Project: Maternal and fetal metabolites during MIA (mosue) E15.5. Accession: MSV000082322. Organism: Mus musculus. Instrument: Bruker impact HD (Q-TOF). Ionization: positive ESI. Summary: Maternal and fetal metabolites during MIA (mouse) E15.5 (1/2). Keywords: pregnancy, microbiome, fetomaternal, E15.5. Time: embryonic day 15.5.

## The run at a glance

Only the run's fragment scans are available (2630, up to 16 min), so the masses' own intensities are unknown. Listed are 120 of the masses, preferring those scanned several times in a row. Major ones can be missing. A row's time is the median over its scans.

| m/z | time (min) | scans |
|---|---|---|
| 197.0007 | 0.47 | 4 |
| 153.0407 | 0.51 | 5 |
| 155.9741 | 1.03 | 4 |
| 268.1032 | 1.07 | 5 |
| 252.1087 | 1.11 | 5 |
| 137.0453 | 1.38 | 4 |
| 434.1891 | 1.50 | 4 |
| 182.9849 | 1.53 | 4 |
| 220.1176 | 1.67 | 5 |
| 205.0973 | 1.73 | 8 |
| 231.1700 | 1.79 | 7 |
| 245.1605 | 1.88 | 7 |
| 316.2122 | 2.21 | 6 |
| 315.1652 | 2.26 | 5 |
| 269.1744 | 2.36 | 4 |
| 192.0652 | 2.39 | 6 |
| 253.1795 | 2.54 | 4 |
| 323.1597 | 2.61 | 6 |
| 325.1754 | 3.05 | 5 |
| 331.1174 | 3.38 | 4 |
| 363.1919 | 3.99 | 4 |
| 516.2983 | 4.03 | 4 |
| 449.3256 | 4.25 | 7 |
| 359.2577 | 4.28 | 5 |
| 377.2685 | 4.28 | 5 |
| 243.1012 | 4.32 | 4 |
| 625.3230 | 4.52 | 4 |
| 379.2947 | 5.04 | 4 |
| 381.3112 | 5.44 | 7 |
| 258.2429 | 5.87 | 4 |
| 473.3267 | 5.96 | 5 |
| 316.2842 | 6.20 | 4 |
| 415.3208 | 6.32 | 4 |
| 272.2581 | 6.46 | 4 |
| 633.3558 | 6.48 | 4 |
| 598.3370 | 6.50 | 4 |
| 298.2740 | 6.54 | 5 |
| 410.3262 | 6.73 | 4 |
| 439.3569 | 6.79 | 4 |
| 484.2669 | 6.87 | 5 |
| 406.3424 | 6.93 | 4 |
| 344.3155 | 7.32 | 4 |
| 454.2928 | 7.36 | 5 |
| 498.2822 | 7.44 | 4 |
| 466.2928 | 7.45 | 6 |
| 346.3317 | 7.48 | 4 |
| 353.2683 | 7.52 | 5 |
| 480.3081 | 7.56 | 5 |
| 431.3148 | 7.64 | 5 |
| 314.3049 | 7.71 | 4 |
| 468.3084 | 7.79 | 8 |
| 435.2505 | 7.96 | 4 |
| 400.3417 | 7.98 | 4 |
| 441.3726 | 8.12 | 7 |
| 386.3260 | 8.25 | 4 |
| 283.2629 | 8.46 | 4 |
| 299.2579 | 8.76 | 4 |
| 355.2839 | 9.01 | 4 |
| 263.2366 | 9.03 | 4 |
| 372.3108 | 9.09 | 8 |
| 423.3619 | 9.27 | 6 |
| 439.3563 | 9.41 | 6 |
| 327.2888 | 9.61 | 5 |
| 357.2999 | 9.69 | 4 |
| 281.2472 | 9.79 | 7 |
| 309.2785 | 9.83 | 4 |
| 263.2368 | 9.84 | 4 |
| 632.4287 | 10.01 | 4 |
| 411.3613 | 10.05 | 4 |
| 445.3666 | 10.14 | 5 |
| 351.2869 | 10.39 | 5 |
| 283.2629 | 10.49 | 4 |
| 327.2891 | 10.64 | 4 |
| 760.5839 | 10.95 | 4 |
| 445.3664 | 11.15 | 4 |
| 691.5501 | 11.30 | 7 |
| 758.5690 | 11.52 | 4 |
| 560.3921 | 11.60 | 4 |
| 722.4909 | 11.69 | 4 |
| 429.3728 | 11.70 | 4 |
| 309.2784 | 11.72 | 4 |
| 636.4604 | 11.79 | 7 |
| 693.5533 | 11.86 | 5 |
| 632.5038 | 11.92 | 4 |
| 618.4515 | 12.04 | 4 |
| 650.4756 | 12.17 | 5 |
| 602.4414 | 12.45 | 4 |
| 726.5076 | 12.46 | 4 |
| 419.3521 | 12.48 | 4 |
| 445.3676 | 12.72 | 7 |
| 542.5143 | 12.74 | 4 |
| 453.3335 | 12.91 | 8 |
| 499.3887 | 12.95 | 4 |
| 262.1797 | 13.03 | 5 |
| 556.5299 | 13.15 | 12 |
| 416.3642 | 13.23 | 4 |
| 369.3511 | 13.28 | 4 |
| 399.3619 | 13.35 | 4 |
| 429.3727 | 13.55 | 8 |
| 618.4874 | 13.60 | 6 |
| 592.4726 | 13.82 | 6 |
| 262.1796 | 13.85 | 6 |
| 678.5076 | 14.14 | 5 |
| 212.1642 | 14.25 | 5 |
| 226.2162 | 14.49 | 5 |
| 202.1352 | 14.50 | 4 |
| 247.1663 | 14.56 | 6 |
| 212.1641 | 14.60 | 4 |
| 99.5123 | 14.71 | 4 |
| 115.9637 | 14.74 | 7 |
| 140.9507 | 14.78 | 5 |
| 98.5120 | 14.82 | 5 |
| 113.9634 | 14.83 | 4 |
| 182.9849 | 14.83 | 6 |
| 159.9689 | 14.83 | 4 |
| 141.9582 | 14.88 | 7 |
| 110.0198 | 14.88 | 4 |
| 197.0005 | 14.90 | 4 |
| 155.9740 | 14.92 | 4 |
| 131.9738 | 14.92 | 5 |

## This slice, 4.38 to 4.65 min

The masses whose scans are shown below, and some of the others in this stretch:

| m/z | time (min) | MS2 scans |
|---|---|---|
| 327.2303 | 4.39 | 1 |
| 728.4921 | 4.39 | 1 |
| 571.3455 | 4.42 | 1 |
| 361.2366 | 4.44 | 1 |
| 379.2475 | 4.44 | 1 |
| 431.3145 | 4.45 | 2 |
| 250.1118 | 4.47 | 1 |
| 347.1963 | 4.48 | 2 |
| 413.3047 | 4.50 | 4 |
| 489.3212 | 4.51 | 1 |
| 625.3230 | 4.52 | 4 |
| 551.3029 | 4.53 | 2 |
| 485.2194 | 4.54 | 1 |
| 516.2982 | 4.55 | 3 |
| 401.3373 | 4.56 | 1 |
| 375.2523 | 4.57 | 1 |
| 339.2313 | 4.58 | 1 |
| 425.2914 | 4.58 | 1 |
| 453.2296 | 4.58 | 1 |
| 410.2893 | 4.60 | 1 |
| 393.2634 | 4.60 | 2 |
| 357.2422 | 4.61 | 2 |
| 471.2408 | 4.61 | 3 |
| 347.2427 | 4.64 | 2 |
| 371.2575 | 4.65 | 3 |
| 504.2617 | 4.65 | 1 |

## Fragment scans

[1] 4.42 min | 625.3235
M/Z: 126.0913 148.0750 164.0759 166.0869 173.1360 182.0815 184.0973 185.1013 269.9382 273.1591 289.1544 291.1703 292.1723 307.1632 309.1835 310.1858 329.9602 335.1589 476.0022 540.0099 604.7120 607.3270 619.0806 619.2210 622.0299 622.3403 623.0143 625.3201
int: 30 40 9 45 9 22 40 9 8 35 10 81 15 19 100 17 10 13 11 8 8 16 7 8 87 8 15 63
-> Tentative composition C33H45N4O8+. This spectrum alone may not be enough to confirm it.
Annotated peaks: 126.0913 = C7H12NO+; 148.0750 = C9H10NO+; 166.0869 = C9H12NO2+; 182.0815 = C9H12NO3+; 184.0973 = C9H14NO3+; 273.1591 = C16H21N2O2+; 289.1544 = C16H21N2O3+; 291.1703 = C16H23N2O3+; 309.1835 = C21H25O2+; 335.1589 = C17H23N2O5+; 625.3201 = C33H45N4O8+ precursor

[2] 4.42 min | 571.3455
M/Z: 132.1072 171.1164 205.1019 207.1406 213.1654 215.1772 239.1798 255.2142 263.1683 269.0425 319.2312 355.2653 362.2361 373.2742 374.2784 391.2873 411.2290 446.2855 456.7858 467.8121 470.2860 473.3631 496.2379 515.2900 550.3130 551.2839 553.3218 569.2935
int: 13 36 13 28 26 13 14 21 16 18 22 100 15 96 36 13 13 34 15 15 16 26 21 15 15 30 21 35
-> Small ions: 171.1164 C13H15+.

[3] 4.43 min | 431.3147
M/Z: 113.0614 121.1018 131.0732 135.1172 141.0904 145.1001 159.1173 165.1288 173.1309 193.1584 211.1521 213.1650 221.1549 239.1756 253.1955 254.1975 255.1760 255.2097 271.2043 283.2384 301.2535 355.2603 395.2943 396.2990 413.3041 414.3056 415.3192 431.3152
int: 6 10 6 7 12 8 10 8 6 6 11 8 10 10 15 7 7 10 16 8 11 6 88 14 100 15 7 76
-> Composition C27H43O4+; not identified further. Class: Steroids and steroid derivatives.
Annotated peaks: 121.1018 = C9H13+; 135.1172 = C10H15+; 141.0904 = C8H13O2+; 145.1001 = C11H13+; 159.1173 = C12H15+; 193.1584 = C13H21O+; 253.1955 = C19H25+; 255.2097 = C19H27+; 271.2043 = C19H27O+; 395.2943 = C27H39O2+; 413.3041 = C27H41O3+; 431.3152 = C27H43O4+ precursor

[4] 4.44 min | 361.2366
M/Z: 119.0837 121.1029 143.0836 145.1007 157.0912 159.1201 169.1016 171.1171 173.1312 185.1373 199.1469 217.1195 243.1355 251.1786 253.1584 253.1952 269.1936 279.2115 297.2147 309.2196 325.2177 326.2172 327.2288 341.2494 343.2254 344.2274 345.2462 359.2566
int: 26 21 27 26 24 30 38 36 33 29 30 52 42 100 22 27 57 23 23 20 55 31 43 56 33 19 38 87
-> Composition C22H33O4+; not identified further. Some main peaks are unassigned, so the spectrum may be mixed.

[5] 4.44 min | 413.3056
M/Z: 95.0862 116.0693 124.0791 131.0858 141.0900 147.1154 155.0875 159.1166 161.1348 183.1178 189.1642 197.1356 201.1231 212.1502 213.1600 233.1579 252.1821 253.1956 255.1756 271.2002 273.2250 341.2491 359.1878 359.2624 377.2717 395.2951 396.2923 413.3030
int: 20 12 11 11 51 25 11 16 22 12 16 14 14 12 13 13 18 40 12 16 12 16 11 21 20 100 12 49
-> Composition C27H41O3+; not identified further. A better scan would help confirm this.

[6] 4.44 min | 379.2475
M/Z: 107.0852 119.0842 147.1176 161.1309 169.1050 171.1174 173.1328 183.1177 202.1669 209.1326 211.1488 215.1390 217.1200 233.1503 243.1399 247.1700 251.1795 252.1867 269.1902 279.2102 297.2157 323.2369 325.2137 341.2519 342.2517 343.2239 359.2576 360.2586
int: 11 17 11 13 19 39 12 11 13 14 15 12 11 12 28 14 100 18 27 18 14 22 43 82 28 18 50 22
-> Composition C22H35O5+; not identified further. Another ion of the same compound would help confirm this. Some main peaks are unassigned, so the spectrum may be mixed.

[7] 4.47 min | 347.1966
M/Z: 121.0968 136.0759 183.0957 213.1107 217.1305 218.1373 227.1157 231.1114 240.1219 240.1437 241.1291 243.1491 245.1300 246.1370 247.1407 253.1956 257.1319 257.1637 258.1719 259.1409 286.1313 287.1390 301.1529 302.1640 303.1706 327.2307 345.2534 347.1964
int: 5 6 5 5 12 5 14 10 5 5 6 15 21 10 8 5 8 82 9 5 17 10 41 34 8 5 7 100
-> Tentative composition C19H27N2O4+.
Annotated peaks: 121.0968 = C4H13N2O2+; 136.0759 = C8H10NO+; 218.1373 = C10H20NO4+; 227.1157 = C11H17NO4+•; 240.1219 = C12H18NO4+; 243.1491 = C15H19N2O+; 257.1637 = C16H21N2O+; 258.1719 = C16H22N2O+•; 286.1313 = C16H18N2O3+•; 287.1390 = C16H19N2O3+; 303.1706 = C17H23N2O3+; 347.1964 = C19H27N2O4+ precursor

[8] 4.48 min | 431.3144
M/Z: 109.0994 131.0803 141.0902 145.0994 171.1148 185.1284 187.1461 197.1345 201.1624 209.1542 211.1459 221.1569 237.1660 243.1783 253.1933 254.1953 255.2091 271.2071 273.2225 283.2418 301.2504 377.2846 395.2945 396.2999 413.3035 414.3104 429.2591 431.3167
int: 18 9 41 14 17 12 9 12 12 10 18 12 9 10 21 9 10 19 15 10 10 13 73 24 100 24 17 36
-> Tentative composition C27H43O4+. Another ion of the same compound would help confirm this.
Annotated peaks: 141.0902 = C8H13O2+; 209.1542 = C13H21O2+; 283.2418 = C21H31+; 377.2846 = C27H37O+; 395.2945 = C27H39O2+; 413.3035 = C27H41O3+; 431.3167 = C27H43O4+ precursor

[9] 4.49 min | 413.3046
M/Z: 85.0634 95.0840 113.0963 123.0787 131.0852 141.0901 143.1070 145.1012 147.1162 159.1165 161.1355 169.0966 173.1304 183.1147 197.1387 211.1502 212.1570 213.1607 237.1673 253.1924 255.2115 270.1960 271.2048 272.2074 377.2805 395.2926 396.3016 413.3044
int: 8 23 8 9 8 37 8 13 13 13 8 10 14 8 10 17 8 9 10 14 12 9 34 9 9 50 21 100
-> Composition C27H41O3+; not identified further.

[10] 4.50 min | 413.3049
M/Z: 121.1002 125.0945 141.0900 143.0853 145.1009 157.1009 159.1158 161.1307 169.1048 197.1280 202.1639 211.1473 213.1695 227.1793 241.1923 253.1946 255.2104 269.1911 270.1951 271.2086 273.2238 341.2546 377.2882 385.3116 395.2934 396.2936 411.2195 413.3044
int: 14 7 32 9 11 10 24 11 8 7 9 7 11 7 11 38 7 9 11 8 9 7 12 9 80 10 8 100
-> Composition C27H41O3+; not identified further.
Annotated peaks: 121.1002 = C9H13+; 141.0900 = C8H13O2+; 143.0853 = C11H11+; 145.1009 = C11H13+; 157.1009 = C12H13+; 159.1158 = C12H15+; 211.1473 = C16H19+; 227.1793 = C17H23+; 253.1946 = C19H25+; 255.2104 = C19H27+; 395.2934 = C27H39O2+; 413.3044 = C27H41O3+ precursor

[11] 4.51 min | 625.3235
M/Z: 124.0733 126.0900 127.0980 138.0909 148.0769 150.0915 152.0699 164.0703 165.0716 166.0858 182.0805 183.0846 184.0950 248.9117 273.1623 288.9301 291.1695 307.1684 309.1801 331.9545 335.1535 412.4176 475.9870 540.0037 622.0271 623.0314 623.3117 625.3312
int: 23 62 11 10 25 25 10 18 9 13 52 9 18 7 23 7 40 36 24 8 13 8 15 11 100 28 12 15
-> Tentative composition C33H45N4O8+. This spectrum alone may not be enough to confirm it.
Annotated peaks: 124.0733 = C5H8N4+•; 127.0980 = C5H11N4+; 138.0909 = C8H12NO+; 150.0915 = C9H12NO+; 152.0699 = C8H10NO2+; 164.0703 = C9H10NO2+; 166.0858 = C9H12NO2+; 182.0805 = C9H12NO3+; 184.0950 = C7H12N4O2+•; 273.1623 = C21H21+; 291.1695 = C16H23N2O3+; 307.1684 = C21H23O2+; 309.1801 = C16H25N2O4+; 335.1535 = C24H19N2+

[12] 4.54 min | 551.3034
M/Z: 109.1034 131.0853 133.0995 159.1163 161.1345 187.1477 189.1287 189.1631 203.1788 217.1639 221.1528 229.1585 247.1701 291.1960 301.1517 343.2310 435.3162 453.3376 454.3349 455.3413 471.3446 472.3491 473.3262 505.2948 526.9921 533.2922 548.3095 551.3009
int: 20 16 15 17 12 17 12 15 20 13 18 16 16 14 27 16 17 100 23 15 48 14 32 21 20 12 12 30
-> Tentative composition C30H47O7S+.

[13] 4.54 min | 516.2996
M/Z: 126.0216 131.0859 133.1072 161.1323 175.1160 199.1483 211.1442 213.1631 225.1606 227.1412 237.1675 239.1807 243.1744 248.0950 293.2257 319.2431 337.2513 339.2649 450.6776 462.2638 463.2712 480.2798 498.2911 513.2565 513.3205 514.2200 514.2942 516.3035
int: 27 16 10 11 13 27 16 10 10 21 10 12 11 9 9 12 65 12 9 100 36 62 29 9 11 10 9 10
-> Composition C26H46NO7S+; not identified further.
Candidates for C26H45NO7S [M+H]+, with the chance of each: taurohyocholic acid, CC(CCC(=O)NCCS(=O)(=O)O)C1CCC2C3C(O)C(O)C4CC(O)CCC4(C)C3CCC12C 0.07; CC(CCC(=O)NCCS(=O)(=O)O)C1CCC2C3(O)CCC4CC(O)CCC4(C)C3CC(O)C12C 0.05; none of these 0.88
Annotated peaks: 126.0216 = C2H8NO3S+; 131.0859 = C10H11+; 161.1323 = C12H17+; 199.1483 = C15H19+; 213.1631 = C16H21+; 237.1675 = C15H25S+; 243.1744 = C17H23O+; 248.0950 = C10H18NO4S+; 337.2513 = C24H33O+; 463.2712 = C23H43O7S+; 516.3035 = C26H46NO7S+ precursor

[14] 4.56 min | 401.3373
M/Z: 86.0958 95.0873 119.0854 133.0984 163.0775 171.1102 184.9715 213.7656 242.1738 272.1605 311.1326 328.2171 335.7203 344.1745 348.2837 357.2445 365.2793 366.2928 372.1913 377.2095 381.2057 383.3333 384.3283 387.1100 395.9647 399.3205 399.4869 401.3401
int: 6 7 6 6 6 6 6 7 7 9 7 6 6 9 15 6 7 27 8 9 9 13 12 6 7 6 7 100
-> Small ions: 119.0854 C9H11+, 86.0958 C5H12N+. Often a marker: 86.0958 (leucine or isoleucine immonium); isomers are possible.

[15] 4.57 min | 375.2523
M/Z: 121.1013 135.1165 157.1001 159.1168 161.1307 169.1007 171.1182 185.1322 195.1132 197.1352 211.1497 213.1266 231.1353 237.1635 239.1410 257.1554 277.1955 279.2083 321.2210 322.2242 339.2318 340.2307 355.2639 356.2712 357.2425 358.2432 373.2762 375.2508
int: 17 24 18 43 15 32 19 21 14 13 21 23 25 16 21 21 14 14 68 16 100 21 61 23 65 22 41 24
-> Composition C23H35O4+; not identified further.
Candidates for C23H34O4 [M+H]+, with the chance of each: Digitoxigenin, CC12CCC(O)CC1CCC1C2CCC2(C)C(C3=CC(=O)OC3)CCC12O 0.05; CC12CCC(O)CC1CCC1C2CC(O)C2(C)C(C3=CC(=O)OC3)CCC12 0.04; CC12CCC(O)CC1CCC1(O)C2CCC2(C)C(C3=CC(=O)OC3)CCC21 0.04; CC(CC(=O)O)C1CCC2C3C(=O)CC4CC(=O)CCC4(C)C3CCC12C 0.04; Calcitroate, C=C1C(=CC=C2CCCC3(C)C2CCC3C(C)CC(=O)O)CC(O)CC1O 0.04; none of these 0.79
Annotated peaks: 121.1013 = C9H13+; 135.1165 = C10H15+; 157.1001 = C12H13+; 159.1168 = C12H15+; 169.1007 = C13H13+; 185.1322 = C14H17+; 213.1266 = C15H17O+; 277.1955 = C21H25+; 321.2210 = C23H29O+; 339.2318 = C23H31O2+; 357.2425 = C23H33O3+; 375.2508 = C23H35O4+ precursor

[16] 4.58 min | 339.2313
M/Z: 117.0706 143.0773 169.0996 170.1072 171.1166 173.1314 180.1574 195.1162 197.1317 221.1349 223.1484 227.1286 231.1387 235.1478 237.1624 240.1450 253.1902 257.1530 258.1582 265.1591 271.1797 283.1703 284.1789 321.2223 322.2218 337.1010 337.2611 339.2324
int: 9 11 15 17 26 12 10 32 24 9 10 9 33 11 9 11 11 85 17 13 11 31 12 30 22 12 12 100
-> Composition C23H31O2+; not identified further.

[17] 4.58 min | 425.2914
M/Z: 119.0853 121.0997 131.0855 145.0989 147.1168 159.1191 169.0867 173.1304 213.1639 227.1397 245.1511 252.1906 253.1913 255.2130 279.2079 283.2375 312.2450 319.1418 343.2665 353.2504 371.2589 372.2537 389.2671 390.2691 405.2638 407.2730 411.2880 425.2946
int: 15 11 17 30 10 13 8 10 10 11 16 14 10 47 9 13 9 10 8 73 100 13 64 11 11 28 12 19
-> Mass differences fit 3 H2O to 371.2589. Small ions: 147.1168 C11H15+, 131.0855 C10H11+, 119.0853 C9H11+.

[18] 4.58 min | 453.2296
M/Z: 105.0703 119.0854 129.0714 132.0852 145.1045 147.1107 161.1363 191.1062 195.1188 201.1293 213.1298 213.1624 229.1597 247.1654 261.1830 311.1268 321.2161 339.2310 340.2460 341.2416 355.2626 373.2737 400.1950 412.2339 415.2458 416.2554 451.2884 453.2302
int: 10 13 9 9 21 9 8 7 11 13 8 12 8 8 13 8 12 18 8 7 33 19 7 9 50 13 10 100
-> Mass differences fit SO3 to 373.2737. Small ions: 119.0854 C9H11+.

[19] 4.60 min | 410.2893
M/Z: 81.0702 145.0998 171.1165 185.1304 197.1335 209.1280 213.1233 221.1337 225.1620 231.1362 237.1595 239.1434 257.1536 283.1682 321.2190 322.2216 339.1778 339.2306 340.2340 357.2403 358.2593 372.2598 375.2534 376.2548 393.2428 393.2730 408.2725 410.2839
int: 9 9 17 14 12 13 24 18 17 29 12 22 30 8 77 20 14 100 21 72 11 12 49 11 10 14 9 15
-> Composition C23H40NO5+; not identified further.

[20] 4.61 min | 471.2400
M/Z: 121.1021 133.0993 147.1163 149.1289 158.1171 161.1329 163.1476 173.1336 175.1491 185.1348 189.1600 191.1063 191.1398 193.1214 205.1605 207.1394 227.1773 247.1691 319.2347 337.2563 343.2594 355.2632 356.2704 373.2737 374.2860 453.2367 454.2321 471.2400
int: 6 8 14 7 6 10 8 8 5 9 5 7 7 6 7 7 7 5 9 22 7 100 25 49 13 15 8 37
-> Small ions: 163.1476 C12H19+, 158.1171 C8H16NO2+, 147.1163 C11H15+.

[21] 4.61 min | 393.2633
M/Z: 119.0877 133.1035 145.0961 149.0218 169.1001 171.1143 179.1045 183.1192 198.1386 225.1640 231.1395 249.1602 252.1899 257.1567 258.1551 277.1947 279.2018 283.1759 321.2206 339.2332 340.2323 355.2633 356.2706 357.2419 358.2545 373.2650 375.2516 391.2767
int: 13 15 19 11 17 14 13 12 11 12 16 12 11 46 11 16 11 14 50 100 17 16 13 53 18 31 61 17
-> Likely formula C23H36O5 ([M+H]+, ion C23H37O5+). Some main peaks are unassigned, so the spectrum may be mixed.

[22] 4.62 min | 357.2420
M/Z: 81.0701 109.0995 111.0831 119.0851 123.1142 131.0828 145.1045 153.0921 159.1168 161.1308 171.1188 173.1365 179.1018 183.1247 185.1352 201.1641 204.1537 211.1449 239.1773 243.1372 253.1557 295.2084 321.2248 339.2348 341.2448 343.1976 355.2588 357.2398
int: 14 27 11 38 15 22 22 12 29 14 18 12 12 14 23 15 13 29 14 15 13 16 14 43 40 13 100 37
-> Composition C23H33O3+; not identified further. Some main peaks are unassigned, so the spectrum may be mixed.

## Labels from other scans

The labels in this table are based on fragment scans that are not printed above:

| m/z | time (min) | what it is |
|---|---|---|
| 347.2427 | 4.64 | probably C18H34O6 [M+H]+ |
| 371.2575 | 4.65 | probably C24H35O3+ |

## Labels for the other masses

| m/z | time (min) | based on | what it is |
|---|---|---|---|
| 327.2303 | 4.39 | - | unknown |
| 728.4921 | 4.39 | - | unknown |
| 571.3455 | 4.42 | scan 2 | unknown |
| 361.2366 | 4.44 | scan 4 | probably C22H33O4+ (the spectrum may be mixed) |
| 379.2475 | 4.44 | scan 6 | probably C22H35O5+ (the spectrum may be mixed) |
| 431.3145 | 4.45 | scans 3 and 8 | C27H43O4+ |
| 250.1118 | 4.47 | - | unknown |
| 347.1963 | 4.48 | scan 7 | tentatively C19H27N2O4+ |
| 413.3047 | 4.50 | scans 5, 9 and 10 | probably C27H41O3+ |
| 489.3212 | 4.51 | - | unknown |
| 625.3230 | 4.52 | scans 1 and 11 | tentatively C33H45N4O8+ |
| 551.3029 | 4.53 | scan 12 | tentatively C30H47O7S+ |
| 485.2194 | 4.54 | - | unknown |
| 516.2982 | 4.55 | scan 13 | C26H46NO7S+ |
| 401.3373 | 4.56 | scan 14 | unknown |
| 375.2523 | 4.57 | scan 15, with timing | probably [M+H-H2O]+ of the molecule that gives 393.2634 (C23H36O5) |
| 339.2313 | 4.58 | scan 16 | probably C23H31O2+ |
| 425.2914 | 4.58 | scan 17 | unknown |
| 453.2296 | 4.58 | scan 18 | unknown |
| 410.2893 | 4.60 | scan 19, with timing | probably [M+NH4]+ of the molecule that gives 393.2634 (C23H36O5) |
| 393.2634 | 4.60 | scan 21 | probably C23H36O5 [M+H]+ (the spectrum may be mixed) |
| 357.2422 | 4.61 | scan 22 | probably C23H33O3+ (the spectrum may be mixed) |
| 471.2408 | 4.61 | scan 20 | unknown |
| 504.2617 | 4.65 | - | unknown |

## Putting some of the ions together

- At 4.60 min, 3 masses probably come from one molecule, C23H36O5: 393.2634 [M+H]+, 410.2893 [M+NH4]+ and 375.2523 [M+H-H2O]+.